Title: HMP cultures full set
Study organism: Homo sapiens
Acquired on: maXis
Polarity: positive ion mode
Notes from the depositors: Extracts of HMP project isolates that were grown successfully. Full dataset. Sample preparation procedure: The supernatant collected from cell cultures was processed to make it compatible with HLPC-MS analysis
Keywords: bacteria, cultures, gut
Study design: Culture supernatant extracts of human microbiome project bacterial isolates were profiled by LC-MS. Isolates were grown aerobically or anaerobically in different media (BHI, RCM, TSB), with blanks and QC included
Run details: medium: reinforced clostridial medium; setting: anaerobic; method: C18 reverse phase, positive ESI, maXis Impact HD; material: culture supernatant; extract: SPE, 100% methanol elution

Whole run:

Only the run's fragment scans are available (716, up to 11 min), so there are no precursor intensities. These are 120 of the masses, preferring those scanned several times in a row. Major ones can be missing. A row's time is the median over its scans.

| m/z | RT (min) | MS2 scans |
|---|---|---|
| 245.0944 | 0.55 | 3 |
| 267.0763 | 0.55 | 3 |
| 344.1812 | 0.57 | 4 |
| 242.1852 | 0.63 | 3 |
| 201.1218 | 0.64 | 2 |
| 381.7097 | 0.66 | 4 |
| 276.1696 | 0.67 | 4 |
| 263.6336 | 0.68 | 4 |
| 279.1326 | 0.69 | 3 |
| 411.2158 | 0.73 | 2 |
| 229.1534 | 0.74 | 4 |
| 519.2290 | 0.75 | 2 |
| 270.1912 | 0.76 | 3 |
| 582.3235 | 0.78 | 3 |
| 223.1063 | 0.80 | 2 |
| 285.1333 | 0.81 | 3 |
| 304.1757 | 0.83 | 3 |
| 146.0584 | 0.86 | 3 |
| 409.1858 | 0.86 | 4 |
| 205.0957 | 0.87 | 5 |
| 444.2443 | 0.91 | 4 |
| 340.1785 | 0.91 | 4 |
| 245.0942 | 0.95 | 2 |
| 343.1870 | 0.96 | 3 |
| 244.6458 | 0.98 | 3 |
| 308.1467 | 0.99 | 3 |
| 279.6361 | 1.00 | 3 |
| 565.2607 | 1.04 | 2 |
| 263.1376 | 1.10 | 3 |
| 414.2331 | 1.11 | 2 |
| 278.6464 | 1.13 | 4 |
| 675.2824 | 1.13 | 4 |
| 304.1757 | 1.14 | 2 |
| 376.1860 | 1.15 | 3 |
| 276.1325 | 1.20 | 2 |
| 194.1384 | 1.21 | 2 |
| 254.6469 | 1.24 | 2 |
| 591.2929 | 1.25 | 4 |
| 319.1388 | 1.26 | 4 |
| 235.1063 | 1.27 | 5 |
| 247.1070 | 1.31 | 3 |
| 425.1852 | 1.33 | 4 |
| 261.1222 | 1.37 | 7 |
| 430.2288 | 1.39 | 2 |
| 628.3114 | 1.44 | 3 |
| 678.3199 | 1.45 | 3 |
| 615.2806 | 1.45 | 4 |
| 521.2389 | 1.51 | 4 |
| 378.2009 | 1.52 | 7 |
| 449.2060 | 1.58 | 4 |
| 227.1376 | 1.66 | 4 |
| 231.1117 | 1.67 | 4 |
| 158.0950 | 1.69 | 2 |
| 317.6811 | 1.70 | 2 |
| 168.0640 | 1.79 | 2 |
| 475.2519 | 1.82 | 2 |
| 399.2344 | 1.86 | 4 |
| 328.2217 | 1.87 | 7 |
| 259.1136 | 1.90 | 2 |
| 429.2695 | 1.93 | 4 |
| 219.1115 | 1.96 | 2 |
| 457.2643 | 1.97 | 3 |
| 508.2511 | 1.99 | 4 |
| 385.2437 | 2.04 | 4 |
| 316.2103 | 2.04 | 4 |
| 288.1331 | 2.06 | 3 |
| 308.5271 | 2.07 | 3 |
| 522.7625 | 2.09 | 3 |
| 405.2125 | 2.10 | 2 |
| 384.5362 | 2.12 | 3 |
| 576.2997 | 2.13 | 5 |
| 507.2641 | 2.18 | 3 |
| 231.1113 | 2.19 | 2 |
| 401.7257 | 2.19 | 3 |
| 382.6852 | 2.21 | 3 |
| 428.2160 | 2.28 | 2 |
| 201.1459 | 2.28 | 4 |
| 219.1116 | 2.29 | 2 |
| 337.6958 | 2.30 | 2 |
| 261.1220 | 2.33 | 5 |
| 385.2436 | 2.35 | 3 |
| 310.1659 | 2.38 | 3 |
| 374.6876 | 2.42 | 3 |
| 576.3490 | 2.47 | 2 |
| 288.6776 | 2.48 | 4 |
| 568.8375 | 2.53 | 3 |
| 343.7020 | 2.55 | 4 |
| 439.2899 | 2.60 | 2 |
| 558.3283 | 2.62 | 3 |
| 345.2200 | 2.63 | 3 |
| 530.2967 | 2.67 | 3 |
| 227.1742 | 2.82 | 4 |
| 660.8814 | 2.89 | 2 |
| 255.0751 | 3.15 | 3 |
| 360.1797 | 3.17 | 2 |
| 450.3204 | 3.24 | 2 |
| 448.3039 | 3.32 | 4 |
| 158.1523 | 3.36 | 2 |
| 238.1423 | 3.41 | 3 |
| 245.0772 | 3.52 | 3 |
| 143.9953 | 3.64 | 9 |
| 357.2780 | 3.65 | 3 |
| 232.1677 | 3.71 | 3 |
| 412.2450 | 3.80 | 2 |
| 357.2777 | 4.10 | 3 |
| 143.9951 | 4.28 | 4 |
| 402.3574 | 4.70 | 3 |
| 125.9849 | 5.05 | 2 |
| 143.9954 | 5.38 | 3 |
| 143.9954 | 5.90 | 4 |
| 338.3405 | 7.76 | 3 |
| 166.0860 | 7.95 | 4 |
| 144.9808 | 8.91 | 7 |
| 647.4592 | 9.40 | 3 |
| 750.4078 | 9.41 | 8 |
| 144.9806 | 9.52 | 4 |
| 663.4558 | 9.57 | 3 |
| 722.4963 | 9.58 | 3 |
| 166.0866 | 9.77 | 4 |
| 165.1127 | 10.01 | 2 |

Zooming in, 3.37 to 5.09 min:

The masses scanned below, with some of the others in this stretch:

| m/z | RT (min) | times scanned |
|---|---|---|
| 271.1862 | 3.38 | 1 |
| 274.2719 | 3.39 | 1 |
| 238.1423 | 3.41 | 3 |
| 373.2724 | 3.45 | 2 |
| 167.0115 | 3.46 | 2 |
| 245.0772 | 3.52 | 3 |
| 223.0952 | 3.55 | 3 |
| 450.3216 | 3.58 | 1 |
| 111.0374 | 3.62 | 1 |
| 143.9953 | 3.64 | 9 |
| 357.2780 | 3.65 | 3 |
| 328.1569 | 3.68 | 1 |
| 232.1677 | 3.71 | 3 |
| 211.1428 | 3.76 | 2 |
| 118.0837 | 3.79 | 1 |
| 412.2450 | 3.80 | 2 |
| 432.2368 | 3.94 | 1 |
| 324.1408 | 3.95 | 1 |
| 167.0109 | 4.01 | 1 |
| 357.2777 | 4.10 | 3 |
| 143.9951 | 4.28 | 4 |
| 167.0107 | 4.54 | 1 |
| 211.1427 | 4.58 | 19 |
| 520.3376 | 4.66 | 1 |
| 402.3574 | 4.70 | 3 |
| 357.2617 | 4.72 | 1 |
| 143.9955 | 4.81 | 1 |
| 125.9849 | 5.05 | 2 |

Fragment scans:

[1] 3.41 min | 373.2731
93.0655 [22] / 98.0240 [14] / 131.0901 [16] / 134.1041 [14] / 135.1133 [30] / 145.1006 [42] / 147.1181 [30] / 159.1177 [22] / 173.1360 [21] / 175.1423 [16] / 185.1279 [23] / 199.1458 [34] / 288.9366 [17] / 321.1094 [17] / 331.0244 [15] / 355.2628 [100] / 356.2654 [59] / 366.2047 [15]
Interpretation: Ion formula C24H37O3+; adduct and structure open. Some main peaks are unassigned, so the spectrum may be mixed.

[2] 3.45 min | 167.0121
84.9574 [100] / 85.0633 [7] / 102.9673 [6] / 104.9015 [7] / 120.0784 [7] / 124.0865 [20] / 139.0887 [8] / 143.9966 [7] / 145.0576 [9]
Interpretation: Reads as inorganic or metal-containing ion. This scan alone may not settle the call. Confidence 0.70.

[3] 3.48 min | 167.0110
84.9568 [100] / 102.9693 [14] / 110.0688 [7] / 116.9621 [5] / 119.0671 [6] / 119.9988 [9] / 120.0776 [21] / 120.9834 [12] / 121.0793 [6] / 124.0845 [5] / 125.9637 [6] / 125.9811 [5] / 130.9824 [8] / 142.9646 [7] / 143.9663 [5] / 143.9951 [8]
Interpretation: Likely calcium adduct ion: CaC3H8N2O2Na+. This scan alone may not settle the call. Confidence 0.73.

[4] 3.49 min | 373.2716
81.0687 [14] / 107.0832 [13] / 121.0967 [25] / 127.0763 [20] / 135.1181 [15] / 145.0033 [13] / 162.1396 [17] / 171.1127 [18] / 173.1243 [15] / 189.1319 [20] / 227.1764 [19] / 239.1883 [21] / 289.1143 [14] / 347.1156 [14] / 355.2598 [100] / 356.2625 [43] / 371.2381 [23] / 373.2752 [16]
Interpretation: Ion formula C24H37O3+; adduct and structure open. This scan alone may not settle the call. Some main peaks are unassigned, so the spectrum may be mixed.

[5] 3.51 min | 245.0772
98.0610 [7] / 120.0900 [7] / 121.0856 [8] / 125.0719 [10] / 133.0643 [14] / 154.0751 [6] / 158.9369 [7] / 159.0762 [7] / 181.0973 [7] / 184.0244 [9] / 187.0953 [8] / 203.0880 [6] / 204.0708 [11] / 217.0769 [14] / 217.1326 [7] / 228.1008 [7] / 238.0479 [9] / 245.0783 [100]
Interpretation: Ion formula probably C12H14NaO4+. This scan alone may not settle the call.

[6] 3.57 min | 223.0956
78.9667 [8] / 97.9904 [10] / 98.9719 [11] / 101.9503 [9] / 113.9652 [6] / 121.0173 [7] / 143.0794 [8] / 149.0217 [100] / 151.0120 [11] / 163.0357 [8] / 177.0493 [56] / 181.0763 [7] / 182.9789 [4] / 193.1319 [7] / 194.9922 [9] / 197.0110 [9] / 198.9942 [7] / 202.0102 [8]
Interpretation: Tentatively Diethyl phthalate, CCOC(=O)c1ccccc1C(=O)OCC or a related isomer (C12H14O4, [M+H]+). Confidence 0.60.
Peaks: 149.0217: C8H5O3+ loss of C4H10O
Ranked candidates for C12H14O4 [M+H]+: Diethyl phthalate, CCOC(=O)c1ccccc1C(=O)OCC, p=0.39; something else, p=0.61

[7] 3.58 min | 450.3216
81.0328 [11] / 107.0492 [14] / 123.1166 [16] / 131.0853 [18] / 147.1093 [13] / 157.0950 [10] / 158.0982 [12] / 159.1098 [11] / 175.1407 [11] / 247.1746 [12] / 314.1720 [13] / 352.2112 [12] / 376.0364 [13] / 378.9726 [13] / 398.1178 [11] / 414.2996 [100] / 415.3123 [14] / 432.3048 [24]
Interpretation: Ion C26H44NO5+, likely [M+H]+ of C26H43NO5; structure open.

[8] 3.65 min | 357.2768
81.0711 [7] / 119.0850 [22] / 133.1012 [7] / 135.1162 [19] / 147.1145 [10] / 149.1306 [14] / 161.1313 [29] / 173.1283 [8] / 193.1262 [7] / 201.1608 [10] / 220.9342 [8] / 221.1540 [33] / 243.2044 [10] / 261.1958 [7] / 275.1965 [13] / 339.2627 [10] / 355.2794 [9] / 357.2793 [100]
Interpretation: Ion formula probably C24H37O2+.

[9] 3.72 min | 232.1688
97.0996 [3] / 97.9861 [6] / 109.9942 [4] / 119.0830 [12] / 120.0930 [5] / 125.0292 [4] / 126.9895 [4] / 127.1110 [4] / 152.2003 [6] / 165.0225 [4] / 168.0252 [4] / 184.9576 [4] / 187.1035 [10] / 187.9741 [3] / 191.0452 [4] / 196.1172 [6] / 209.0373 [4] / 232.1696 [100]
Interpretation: Ion formula C15H22NO+; adduct and structure open. This scan alone may not settle the call.

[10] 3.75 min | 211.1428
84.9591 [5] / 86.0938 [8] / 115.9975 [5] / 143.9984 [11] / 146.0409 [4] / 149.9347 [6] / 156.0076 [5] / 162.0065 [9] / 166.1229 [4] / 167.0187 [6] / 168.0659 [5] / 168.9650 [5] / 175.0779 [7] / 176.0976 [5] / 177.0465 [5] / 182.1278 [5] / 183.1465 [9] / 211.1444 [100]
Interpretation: Ion formula C11H19N2O2+; adduct and structure open. This scan alone may not settle the call.

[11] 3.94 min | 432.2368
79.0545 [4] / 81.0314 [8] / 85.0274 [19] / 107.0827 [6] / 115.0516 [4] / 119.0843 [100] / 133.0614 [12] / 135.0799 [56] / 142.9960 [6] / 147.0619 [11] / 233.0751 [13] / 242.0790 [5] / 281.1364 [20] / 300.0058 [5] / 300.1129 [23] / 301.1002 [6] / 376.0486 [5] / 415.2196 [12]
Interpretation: Ion formula C24H34NO6+; adduct and structure open. This scan alone may not settle the call. Confidence 0.95.
Peaks: 300.1129: C21H16O2+•; 281.1364: C15H21O5+ loss of C9H13NO; 242.0790: C14H12NO3+ loss of C10H22O3; 142.9960: C5H3O5+; 135.0799: C9H11O+; 119.0843: C9H11+; 85.0274: C4H5O2+; 79.0545: C6H7+

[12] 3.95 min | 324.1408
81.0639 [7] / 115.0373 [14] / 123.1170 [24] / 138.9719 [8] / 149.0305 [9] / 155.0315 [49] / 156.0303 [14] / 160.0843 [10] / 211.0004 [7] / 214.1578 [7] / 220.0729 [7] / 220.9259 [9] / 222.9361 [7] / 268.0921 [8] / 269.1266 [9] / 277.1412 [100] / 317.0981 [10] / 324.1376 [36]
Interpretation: Ion formula C14H23NNaO6+; adduct and structure open. This scan alone may not settle the call.

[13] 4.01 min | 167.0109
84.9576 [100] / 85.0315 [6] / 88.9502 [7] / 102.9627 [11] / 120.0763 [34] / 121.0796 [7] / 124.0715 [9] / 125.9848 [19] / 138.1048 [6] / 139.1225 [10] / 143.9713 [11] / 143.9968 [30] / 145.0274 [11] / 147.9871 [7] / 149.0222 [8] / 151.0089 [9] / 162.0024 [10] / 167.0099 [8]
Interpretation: Reads as inorganic or metal-containing ion. This scan alone may not settle the call. Confidence 0.57.

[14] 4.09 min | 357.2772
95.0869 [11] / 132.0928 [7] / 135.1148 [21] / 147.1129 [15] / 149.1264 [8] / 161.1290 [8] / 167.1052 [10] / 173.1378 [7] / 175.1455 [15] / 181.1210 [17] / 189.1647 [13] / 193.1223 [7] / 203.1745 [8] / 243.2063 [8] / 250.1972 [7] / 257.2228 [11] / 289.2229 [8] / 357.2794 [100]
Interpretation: Ion formula probably C24H37O2+.

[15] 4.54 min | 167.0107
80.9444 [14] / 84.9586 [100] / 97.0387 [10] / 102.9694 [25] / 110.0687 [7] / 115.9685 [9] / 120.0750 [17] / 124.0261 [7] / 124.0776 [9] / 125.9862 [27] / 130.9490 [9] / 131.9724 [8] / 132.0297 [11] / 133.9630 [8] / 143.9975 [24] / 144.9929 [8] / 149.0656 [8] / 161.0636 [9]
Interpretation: Likely calcium adduct ion: CaC3H8N2O2Na+. This scan alone may not settle the call. Confidence 0.82.

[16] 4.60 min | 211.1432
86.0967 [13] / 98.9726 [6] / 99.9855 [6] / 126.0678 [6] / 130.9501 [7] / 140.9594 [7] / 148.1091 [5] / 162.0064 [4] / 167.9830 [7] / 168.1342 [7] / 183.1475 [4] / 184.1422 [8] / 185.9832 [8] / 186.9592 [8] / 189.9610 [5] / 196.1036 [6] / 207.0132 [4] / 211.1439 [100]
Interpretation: Ion formula C11H19N2O2+; adduct and structure open. This scan alone may not settle the call.

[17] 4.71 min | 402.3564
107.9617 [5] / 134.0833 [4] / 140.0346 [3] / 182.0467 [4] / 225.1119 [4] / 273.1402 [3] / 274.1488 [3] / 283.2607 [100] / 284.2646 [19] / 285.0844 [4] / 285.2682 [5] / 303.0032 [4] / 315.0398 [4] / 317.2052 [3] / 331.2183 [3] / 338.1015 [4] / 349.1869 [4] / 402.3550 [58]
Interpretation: Tentatively 2-hexadecanoyloxyethyl-bis(2-hydroxyethyl)-methylazanium, CCCCCCCCCCCCCCCC(=O)OCC[N+](C)(CCO)CCO or a related isomer (C23H48NO4, [M]+). This scan alone may not settle the call. Confidence 0.64.
Peaks: 402.3550: precursor; 283.2607: C18H35O2+ loss of C5H13NO2

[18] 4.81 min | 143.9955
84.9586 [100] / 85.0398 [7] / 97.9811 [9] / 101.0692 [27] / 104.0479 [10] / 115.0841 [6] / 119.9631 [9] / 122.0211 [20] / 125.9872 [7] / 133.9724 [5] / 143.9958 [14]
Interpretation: Reads as inorganic or metal-containing ion. Confidence 0.80.

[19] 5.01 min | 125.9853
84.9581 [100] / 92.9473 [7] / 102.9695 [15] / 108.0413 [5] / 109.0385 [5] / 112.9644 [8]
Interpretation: Likely calcium adduct ion: CaC3H4NO2+. Confidence 0.89.

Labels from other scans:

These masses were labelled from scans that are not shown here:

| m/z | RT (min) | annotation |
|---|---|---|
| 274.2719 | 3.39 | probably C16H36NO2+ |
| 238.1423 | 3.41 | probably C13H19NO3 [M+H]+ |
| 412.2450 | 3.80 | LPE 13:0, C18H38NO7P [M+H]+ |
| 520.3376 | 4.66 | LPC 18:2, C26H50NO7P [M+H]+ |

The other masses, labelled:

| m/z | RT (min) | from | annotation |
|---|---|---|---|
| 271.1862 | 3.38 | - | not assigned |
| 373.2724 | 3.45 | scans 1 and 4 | probably C24H37O3+ (the spectrum may be mixed) |
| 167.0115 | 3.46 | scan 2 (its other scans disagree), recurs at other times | probably an inorganic or metal-containing ion (perhaps background, or a peak's tail) |
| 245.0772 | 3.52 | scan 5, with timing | probably [M+Na]+ of the molecule that gives 223.0952 (tentatively Diethyl phthalate or an isomer), usually a lab contaminant |
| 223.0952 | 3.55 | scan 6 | tentatively Diethyl phthalate or an isomer, C12H14O4 [M+H]+, usually a lab contaminant |
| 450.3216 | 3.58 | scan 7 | probably C26H43NO5 [M+H]+ |
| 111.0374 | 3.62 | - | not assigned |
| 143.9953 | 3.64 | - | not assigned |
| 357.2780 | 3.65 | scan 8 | tentatively C24H37O2+ |
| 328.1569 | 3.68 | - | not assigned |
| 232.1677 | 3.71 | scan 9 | probably C15H22NO+ |
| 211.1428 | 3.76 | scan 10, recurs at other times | probably C11H19N2O2+ (perhaps background, or a peak's tail) |
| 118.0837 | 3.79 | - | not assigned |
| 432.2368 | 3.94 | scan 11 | probably C24H34NO6+ |
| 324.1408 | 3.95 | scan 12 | probably C14H23NNaO6+ |
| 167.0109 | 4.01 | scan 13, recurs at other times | probably an inorganic or metal-containing ion (perhaps background, or a peak's tail) |
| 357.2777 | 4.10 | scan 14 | tentatively C24H37O2+ |
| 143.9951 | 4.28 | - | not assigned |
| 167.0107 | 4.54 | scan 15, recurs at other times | probably a calcium adduct ion (perhaps background, or a peak's tail) |
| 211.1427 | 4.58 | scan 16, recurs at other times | probably C11H19N2O2+ (perhaps background, or a peak's tail) |
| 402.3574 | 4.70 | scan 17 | tentatively 2-hexadecanoyloxyethyl-bis(2-hydroxyethyl)-methylazanium or an isomer, C23H48NO4 [M]+, usually a lab contaminant |
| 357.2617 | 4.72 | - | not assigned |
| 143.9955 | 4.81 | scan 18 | probably an inorganic or metal-containing ion |
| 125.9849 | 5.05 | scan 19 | probably a calcium adduct ion |

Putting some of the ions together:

- At 3.55 min, 2 masses probably come from one molecule, tentatively Diethyl phthalate or an isomer (C12H14O4), usually a lab contaminant: 223.0952 [M+H]+ and 245.0772 [M+Na]+.